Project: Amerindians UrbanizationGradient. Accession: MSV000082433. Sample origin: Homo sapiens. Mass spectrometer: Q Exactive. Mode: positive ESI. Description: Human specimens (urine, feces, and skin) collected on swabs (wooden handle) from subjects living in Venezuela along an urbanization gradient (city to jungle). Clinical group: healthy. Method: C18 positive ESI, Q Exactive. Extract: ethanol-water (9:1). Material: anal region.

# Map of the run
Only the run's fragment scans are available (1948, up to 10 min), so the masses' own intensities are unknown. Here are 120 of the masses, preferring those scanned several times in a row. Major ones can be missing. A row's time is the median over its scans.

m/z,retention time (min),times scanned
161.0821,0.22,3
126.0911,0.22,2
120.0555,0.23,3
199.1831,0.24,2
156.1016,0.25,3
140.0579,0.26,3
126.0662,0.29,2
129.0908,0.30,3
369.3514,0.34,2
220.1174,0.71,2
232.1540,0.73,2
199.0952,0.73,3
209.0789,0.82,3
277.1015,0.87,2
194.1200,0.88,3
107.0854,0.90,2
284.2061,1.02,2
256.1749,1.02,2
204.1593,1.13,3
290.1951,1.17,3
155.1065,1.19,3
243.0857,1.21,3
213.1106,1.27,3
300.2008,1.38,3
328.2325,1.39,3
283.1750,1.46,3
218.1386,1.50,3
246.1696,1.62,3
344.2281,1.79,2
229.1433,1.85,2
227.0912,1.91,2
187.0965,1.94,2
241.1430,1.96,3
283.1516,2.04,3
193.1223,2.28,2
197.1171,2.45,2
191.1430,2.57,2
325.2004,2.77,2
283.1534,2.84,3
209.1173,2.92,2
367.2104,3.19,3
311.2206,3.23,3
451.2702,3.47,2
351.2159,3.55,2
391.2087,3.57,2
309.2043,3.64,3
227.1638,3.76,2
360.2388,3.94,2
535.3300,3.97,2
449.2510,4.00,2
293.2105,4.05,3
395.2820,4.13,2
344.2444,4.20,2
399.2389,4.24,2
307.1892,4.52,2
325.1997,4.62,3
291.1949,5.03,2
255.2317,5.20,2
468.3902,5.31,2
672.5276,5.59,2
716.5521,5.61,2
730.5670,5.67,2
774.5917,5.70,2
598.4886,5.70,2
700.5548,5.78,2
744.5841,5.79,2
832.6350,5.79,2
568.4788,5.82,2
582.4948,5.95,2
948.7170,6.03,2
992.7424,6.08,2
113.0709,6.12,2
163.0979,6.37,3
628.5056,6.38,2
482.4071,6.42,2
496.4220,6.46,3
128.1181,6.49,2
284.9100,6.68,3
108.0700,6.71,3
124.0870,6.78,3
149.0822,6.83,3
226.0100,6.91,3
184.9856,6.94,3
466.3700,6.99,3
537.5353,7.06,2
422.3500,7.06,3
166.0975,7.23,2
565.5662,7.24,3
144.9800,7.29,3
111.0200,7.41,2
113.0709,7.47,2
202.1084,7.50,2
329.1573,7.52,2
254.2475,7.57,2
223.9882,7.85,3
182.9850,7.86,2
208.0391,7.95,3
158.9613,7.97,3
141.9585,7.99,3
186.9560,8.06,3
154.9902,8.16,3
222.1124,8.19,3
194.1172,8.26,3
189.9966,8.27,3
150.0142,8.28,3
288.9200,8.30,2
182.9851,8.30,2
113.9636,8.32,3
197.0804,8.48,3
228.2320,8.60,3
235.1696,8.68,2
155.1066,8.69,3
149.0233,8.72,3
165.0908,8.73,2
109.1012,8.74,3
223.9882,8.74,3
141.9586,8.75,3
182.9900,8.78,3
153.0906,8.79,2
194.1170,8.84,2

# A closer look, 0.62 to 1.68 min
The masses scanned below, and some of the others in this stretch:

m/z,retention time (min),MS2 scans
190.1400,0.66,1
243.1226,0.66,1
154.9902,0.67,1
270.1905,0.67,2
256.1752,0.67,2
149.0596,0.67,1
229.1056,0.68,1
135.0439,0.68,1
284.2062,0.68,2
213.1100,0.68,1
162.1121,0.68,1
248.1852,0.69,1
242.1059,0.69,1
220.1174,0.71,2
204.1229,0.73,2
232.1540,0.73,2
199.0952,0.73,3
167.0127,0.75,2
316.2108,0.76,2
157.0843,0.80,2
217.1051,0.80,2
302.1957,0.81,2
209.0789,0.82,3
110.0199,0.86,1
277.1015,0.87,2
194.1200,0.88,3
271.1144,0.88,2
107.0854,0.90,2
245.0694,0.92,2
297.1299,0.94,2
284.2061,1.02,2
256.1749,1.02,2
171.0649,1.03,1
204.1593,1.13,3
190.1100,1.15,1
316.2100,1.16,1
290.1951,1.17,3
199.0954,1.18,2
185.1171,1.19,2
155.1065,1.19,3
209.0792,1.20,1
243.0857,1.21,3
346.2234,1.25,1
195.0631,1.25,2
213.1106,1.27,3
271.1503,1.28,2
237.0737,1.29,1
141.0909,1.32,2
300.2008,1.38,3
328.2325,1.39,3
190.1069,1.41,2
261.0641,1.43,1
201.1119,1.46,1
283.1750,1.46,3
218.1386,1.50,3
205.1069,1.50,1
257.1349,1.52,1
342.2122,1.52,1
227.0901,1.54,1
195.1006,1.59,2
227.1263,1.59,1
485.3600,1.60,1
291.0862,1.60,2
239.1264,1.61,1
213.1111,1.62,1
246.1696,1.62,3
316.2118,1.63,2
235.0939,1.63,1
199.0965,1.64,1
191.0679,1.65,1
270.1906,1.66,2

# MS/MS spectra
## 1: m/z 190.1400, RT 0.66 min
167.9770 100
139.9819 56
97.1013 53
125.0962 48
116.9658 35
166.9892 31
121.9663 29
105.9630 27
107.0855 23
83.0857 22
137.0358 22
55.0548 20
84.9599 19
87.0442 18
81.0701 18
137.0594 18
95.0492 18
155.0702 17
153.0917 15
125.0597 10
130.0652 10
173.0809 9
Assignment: No annotation.

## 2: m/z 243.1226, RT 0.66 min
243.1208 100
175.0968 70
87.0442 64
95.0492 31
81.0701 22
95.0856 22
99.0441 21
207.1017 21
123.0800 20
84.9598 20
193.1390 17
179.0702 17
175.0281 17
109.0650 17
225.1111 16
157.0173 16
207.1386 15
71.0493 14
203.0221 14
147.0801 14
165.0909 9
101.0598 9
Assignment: Precursor loses H2O to 225.1111, 2 H2O to 207.1017, C6H10O5 to 81.0701. Low-mass fragments fit 109.0650 C7H9O+, 95.0856 C7H11+, 87.0442 C4H7O2+, 81.0701 C6H9+, 71.0493 C4H7O+.

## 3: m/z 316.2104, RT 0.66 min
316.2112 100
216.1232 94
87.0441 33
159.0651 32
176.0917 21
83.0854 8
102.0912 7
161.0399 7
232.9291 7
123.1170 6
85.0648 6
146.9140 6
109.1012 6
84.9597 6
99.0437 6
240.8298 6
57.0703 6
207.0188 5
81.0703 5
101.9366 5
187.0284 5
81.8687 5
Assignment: [M+H]+ of C16H29NO5; best candidate, uncertain: COC(=O)CCC(=O)OCCN1C(C)(C)CC(O)CC1(C)C.
Peak formulas, by exact mass:
  316.2112: precursor
  216.1232: C10H18NO4+
  176.0917: C7H14NO4+
  159.0651: C7H11O4+
  123.1170: C9H15+
  109.1012: C8H13+
  102.0912: C5H12NO+
  99.0437: C5H7O2+
  87.0441: C4H7O2+
  85.0648: C5H9O+
  83.0854: C6H11+
  81.0703: C6H9+
  57.0703: C4H9+
Ranked candidates for C16H29NO5 [M+H]+:
  COC(=O)CCC(=O)OCCN1C(C)(C)CC(O)CC1(C)C (0.61)
  C=C(CC(=O)OC)OOCCN1C(C)(C)CC(O)CC1(C)C (0.06)
  COC(=O)CCC(=O)OCCN1C(C)(C)CCC(O)C1(C)C (0.03)
  none of these (0.30)

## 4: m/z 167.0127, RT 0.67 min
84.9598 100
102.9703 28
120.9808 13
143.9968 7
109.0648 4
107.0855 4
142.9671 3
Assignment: Likely inorganic or metal-containing ion.

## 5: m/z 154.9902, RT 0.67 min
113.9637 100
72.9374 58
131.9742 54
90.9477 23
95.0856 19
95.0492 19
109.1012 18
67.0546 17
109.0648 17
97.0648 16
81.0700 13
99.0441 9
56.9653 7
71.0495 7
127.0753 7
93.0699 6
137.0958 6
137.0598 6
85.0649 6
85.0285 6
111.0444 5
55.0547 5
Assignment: Likely iron adduct ion: FeC4H7N2O+.

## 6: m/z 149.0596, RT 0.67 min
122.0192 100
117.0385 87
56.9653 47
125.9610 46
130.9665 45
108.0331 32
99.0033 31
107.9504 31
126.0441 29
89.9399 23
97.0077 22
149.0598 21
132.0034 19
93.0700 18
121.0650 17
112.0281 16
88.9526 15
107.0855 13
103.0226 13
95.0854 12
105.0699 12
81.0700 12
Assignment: Tentative composition C9H9O2+. Some main peaks are unassigned, so the spectrum may be mixed.

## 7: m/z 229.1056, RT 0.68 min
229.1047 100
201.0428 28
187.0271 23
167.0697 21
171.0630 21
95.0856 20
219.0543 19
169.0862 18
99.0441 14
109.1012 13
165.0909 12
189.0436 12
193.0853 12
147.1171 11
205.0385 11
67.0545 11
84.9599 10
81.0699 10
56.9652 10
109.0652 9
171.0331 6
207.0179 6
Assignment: Precursor loses 2 H2O to 193.0853, CH2O2 + H2O to 165.0909. Low-mass fragments fit 109.1012 C8H13+, 109.0652 C7H9O+, 95.0856 C7H11+, 81.0699 C6H9+, 67.0545 C5H7+.

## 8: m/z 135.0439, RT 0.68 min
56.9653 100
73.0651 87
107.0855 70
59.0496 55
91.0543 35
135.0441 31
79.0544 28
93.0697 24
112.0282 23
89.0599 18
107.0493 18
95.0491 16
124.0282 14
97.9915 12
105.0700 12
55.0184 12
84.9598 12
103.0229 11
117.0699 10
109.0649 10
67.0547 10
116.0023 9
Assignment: Ion formula C8H7O2+; adduct and structure open. Some main peaks are unassigned, so the spectrum may be mixed.

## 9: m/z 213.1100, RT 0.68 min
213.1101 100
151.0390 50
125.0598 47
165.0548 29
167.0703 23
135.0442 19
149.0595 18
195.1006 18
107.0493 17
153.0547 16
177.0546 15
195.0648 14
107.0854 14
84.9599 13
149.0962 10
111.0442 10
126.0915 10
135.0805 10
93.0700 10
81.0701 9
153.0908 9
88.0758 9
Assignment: Tentative composition C9H18NaO4+. This spectrum alone may not be enough to confirm it.

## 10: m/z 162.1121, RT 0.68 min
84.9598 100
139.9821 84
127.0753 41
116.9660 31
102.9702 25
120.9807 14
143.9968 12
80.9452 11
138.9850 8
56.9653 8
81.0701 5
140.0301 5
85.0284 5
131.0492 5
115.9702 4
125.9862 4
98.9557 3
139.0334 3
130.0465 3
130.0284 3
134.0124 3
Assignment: Likely formula C7H12O3 ([M+NH4]+, ion C7H16NO3+). Some main peaks are unassigned, so the spectrum may be mixed.

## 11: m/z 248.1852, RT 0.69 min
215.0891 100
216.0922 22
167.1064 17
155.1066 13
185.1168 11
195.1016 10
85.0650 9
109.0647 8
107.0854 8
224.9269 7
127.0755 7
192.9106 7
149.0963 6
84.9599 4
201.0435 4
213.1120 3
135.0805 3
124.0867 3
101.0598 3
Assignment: Likely formula C12H22O4 ([M+NH4]+, ion C12H26NO4+). Some main peaks are unassigned, so the spectrum may be mixed.

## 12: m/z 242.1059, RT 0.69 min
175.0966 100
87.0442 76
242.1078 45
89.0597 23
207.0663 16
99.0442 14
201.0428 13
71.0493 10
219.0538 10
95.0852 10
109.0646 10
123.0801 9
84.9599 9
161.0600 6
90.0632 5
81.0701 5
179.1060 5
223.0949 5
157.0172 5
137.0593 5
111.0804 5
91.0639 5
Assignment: Low-mass fragments fit 95.0852 C7H11+, 89.0597 C4H9O2+, 81.0701 C6H9+, 71.0493 C4H7O+. Candidate ion formulas, none certain: C8H20NO5S+ 0.22.

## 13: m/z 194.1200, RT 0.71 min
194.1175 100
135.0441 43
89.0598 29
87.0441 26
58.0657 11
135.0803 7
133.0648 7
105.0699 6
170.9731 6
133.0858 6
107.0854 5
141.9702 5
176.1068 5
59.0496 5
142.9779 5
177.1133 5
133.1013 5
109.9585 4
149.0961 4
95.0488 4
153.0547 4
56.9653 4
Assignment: Likely formula C11H15NO2 ([M+H]+, ion C11H16NO2+).
Peak formulas, by exact mass:
  194.1175: precursor
  176.1068: C11H14NO+ loss of H2O
  149.0961: C10H13O+ loss of CH3NO
  135.0803: C9H11O+ loss of C2H5NO
  135.0441: C8H7O2+ loss of C3H9N
  133.1013: C10H13+ loss of CH3NO2
  133.0648: C9H9O+ loss of C2H7NO
  107.0854: C8H11+ loss of C3H5NO2
  105.0699: C8H9+ loss of C3H7NO2
  95.0488: C6H7O+ loss of C5H9NO
  87.0441: C4H7O2+
  59.0496: C3H7O+
  58.0657: C3H8N+

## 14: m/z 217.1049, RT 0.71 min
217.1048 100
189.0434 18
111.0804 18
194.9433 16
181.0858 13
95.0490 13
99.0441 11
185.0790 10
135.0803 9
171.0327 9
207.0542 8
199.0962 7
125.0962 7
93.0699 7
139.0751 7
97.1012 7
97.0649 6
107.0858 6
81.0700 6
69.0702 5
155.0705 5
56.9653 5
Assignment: Tentative composition C8H18NaO5+. A better scan would help confirm this.
Peak formulas, by exact mass:
  217.1048: precursor
  185.0790: C7H14NaO4+ loss of CH4O
  139.0751: C8H11O2+
  125.0962: C8H13O+
  111.0804: C7H11O+
  107.0858: C8H11+
  99.0441: C5H7O2+
  97.1012: C7H13+
  97.0649: C6H9O+
  95.0490: C6H7O+
  93.0699: C7H9+
  81.0700: C6H9+
  69.0702: C5H9+

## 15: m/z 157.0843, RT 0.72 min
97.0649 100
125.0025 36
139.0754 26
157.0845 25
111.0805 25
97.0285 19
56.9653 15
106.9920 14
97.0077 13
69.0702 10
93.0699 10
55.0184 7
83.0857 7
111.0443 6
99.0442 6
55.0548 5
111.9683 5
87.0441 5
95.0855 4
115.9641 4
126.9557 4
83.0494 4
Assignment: Tentative composition C6H14NaO3+. A better scan would help confirm this.

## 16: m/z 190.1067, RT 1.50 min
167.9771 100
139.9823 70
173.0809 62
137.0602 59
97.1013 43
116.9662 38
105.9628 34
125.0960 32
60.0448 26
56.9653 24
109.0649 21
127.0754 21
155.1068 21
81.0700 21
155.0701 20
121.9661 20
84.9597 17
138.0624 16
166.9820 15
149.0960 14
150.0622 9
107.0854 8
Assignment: Ion formula C8H16NO4+; adduct and structure open. Some main peaks are unassigned, so the spectrum may be mixed.

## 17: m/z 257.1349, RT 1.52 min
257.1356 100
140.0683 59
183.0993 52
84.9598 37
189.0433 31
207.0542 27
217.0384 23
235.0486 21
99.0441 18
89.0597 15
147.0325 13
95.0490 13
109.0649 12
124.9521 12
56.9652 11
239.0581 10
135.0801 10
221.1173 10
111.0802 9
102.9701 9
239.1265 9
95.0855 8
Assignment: Low-mass fragments fit 95.0855 C7H11+, 89.0597 C4H9O2+.

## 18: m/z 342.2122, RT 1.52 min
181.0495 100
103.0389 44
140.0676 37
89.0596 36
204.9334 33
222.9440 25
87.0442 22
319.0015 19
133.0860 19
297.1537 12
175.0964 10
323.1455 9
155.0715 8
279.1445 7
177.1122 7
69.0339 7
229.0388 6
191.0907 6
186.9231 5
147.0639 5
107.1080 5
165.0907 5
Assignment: Likely formula C14H28O8 ([M+NH4]+, ion C14H32NO8+). A better scan would help confirm this.
Peak formulas, by exact mass:
  297.1537: C12H25O8+ loss of C2H7N
  279.1445: C12H23O7+
  181.0495: C9H9O4+
  177.1122: C8H17O4+
  175.0964: C8H15O4+
  165.0907: C10H13O2+
  133.0860: C6H13O3+
  103.0389: C4H7O3+
  89.0596: C4H9O2+
  87.0442: C4H7O2+
  69.0339: C4H5O+

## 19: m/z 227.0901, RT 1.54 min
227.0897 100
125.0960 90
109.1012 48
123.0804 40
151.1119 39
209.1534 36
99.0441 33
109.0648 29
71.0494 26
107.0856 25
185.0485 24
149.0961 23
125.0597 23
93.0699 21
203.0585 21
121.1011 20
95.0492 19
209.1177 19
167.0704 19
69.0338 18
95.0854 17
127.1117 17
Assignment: Candidate ion formulas, none certain: C11H15O5+ 0.75. If right, neutral C11H14O5, [M+H]+. Under C11H15O5+: assigned product ions: 167.0704 C9H11O3+, 149.0961 C10H13O+, 127.1117 C8H15O+, 125.0960 C8H13O+, 125.0597 C7H9O2+, 121.1011 C9H13+, 109.1012 C8H13+, 109.0648 C7H9O+, 107.0856 C8H11+, 99.0441 C5H7O2+, 95.0854 C7H11+, 95.0492 C6H7O+, 93.0699 C7H9+, 71.0494 C4H7O+, 69.0338 C4H5O+.

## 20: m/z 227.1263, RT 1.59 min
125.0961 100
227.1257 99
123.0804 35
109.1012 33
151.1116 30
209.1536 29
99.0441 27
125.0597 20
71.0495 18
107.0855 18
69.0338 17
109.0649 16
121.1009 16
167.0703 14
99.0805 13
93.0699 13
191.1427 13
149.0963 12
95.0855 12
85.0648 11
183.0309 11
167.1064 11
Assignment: Precursor loses C2H4O2 to 167.1064. Candidate ion formulas, none certain: C12H19O4+ 0.83. Under C12H19O4+: fragments: 167.1064 C10H15O2+, 167.0703 C9H11O3+, 151.1116 C10H15O+, 149.0963 C10H13O+, 125.0961 C8H13O+, 125.0597 C7H9O2+, 121.1009 C9H13+, 109.1012 C8H13+, 109.0649 C7H9O+, 107.0855 C8H11+, 99.0805 C6H11O+, 99.0441 C5H7O2+, 95.0855 C7H11+, 93.0699 C7H9+, 85.0648 C5H9O+, 71.0495 C4H7O+, 69.0338 C4H5O+.

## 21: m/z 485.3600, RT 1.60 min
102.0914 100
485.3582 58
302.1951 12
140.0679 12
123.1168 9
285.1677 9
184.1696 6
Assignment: Likely CC1(C)CC(OC(=O)CCC(=O)OC2CC(C)(C)N(CCO)C(C)(C)C2)CC(C)(C)N1CCO (C26H48N2O6, [M+H]+).
Peak formulas, by exact mass:
  485.3582: precursor
  302.1951: C15H28NO5+ from *OC(=O)CCC(=O)OC1CC(C)(C)N(CCO)C(C)(C)C1
  184.1696: C11H22NO+ from *C1CC(C)(C)N(CCO)C(C)(C)C1
  123.1168: C9H15+
  102.0914: C5H12NO+
Ranked candidates for C26H48N2O6 [M+H]+:
  CC1(C)CC(OC(=O)CCC(=O)OC2CC(C)(C)N(CCO)C(C)(C)C2)CC(C)(C)N1CCO (0.71)
  CCON1C(C)(C)CC(OC(=O)CCC(=O)OC2CC(C)(C)N(OCC)C(C)(C)C2)CC1(C)C (0.04)
  none of these (0.25)

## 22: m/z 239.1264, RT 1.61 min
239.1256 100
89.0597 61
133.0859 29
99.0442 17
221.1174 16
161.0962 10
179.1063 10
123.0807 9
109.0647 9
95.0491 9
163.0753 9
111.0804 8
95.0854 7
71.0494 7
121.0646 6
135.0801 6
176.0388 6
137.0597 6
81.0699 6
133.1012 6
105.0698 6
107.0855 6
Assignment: Precursor loses C2H4O2 to 179.1063. Candidate ion formulas, none certain: C13H19O4+ 0.88. If right, neutral C13H18O4, [M+H]+. Under C13H19O4+: fragments: 221.1174 C13H17O3+, 179.1063 C11H15O2+, 163.0753 C10H11O2+, 161.0962 C11H13O+, 137.0597 C8H9O2+, 135.0801 C9H11O+, 133.1012 C10H13+, 133.0859 C6H13O3+, 121.0646 C8H9O+, 111.0804 C7H11O+, 109.0647 C7H9O+, 107.0855 C8H11+, 105.0698 C8H9+, 99.0442 C5H7O2+, 95.0854 C7H11+, 95.0491 C6H7O+, 89.0597 C4H9O2+, 81.0699 C6H9+, 71.0494 C4H7O+.

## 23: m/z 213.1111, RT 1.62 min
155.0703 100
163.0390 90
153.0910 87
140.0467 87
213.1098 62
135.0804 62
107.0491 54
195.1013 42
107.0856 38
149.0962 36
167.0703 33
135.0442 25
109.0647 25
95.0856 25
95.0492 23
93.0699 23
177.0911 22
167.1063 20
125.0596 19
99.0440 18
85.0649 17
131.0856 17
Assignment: Precursor loses H2O to 195.1013, C2H6O to 167.0703, C2H4O2 to 153.0910, CH2O2 + H2O to 149.0962. Low-mass fragments fit 107.0856 C8H11+, 95.0856 C7H11+, 93.0699 C7H9+, 85.0649 C5H9O+.

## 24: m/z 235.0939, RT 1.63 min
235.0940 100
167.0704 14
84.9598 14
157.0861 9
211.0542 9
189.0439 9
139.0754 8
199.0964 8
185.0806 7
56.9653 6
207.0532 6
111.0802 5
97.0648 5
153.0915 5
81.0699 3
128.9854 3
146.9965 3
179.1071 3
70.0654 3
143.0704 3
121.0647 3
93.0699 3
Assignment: Low-mass fragments fit 157.0861 C8H13O3+, 93.0699 C7H9+, 81.0699 C6H9+, 70.0654 C4H8N+.

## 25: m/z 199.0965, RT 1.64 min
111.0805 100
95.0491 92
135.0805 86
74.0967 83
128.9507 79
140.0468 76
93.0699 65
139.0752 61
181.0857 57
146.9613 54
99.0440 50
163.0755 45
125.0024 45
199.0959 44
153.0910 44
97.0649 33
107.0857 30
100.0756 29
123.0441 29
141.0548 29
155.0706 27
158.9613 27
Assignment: Likely formula C10H14O4 ([M+H]+, ion C10H15O4+).
Peak formulas, by exact mass:
  199.0959: precursor
  181.0857: C10H13O3+ loss of H2O
  163.0755: C10H11O2+ loss of 2 H2O
  155.0706: C8H11O3+ loss of C2H4O
  153.0910: C9H13O2+ loss of CH2O2
  141.0548: C7H9O3+ loss of C3H6O
  140.0468: C7H8O3+•
  139.0752: C8H11O2+ loss of C2H4O2
  135.0805: C9H11O+ loss of CH2O2 + H2O
  123.0441: C7H7O2+ loss of C3H8O2
  111.0805: C7H11O+ loss of C3H4O3
  107.0857: C8H11+ loss of C2H4O4
  99.0440: C5H7O2+
  97.0649: C6H9O+
  95.0491: C6H7O+
  93.0699: C7H9+
Ranked candidates for C10H14O4 [M+H]+:
  1-(2-methyl-5-oxooxolan-2-yl)pentane-1,4-dione, CC(=O)CCC(=O)C1(C)CCC(=O)O1 (0.10)
  none of these (0.90)

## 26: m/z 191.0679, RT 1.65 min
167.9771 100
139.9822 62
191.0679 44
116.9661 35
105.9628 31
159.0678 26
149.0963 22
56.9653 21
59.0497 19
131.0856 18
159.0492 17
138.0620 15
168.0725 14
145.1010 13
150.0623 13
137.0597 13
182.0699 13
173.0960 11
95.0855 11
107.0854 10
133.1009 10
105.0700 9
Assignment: Tentative composition C9H12NaO3+. A better scan would help confirm this. Some main peaks are unassigned, so the spectrum may be mixed.

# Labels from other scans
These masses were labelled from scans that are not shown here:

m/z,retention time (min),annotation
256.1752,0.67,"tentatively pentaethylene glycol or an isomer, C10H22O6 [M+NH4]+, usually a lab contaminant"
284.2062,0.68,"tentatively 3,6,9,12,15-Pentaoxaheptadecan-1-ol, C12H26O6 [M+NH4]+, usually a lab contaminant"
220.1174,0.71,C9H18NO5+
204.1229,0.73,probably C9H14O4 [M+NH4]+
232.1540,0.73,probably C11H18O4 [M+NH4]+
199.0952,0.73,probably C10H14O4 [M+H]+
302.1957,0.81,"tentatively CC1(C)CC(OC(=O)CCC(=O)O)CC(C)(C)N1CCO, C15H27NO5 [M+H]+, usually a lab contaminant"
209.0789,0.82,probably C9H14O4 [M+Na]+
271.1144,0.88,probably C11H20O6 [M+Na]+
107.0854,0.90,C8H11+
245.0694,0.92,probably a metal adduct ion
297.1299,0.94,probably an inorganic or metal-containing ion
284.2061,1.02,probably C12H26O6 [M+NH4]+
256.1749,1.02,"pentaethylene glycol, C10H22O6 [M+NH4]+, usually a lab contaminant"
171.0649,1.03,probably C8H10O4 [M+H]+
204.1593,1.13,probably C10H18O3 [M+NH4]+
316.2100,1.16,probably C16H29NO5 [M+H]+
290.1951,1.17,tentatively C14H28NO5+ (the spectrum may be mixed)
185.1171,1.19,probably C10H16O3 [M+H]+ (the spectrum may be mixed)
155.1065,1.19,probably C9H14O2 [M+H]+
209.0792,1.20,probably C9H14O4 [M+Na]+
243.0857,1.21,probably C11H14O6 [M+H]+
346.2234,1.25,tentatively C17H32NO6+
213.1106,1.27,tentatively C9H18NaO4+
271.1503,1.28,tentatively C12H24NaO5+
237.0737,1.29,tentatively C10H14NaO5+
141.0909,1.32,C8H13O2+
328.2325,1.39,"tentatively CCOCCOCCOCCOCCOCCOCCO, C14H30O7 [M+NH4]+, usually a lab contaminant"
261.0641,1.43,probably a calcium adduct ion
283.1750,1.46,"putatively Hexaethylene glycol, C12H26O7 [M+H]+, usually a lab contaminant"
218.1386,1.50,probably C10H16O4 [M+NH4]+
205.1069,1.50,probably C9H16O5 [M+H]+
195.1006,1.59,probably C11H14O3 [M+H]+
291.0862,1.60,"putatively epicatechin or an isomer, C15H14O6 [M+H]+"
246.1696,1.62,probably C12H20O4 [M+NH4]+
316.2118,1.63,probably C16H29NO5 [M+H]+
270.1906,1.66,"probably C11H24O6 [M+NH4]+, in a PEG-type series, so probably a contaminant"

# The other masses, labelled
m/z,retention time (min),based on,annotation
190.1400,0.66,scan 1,no label
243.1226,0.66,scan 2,no label
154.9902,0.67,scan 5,probably an iron adduct ion
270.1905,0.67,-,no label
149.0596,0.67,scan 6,tentatively C9H9O2+ (the spectrum may be mixed)
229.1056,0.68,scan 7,no label
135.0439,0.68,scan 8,probably C8H7O2+ (the spectrum may be mixed)
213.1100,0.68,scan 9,tentatively C9H18NaO4+
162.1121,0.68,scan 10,probably C7H12O3 [M+NH4]+ (the spectrum may be mixed)
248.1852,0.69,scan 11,probably C12H22O4 [M+NH4]+ (the spectrum may be mixed)
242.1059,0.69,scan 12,no label
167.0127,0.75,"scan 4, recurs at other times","probably an inorganic or metal-containing ion (perhaps background, or a peak's tail)"
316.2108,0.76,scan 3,"tentatively COC(=O)CCC(=O)OCCN1C(C)(C)CC(O)CC1(C)C, C16H29NO5 [M+H]+, usually a lab contaminant"
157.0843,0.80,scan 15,tentatively C6H14NaO3+
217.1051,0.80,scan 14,tentatively C8H18NaO5+
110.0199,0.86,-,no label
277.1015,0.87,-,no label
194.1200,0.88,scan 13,probably C11H15NO2 [M+H]+
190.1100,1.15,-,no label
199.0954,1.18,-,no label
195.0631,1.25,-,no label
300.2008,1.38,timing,"probably [M+NH4]+ of the molecule that gives 283.1750 (putatively Hexaethylene glycol), usually a lab contaminant"
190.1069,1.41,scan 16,probably C8H16NO4+ (the spectrum may be mixed)
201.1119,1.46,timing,probably [M+H]+ of the molecule that gives 218.1386 (C10H16O4)
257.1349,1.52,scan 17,no label
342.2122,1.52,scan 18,probably C14H28O8 [M+NH4]+
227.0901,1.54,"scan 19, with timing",probably [M+Na]+ of the molecule that gives 205.1069 (C9H16O5)
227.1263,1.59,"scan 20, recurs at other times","no label (perhaps background, or a peak's tail)"
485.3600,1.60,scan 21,"likely CC1(C)CC(OC(=O)CCC(=O)OC2CC(C)(C)N(CCO)C(C)(C)C2)CC(C)(C)N1CCO, C26H48N2O6 [M+H]+, usually a lab contaminant"
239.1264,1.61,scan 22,no label
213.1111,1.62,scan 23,no label
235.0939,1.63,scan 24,no label
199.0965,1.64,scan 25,probably C10H14O4 [M+H]+
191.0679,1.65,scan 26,tentatively C9H12NaO3+ (the spectrum may be mixed)

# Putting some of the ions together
- At 1.46 min, 2 masses probably come from one molecule, putatively Hexaethylene glycol (C12H26O7), usually a lab contaminant: 283.1750 [M+H]+ and 300.2008 [M+NH4]+.
- At 1.50 min, 2 masses probably come from one molecule, C10H16O4: 218.1386 [M+NH4]+ and 201.1119 [M+H]+.
- At 1.50 min, 2 masses probably come from one molecule, C9H16O5: 205.1069 [M+H]+ and 227.0901 [M+Na]+.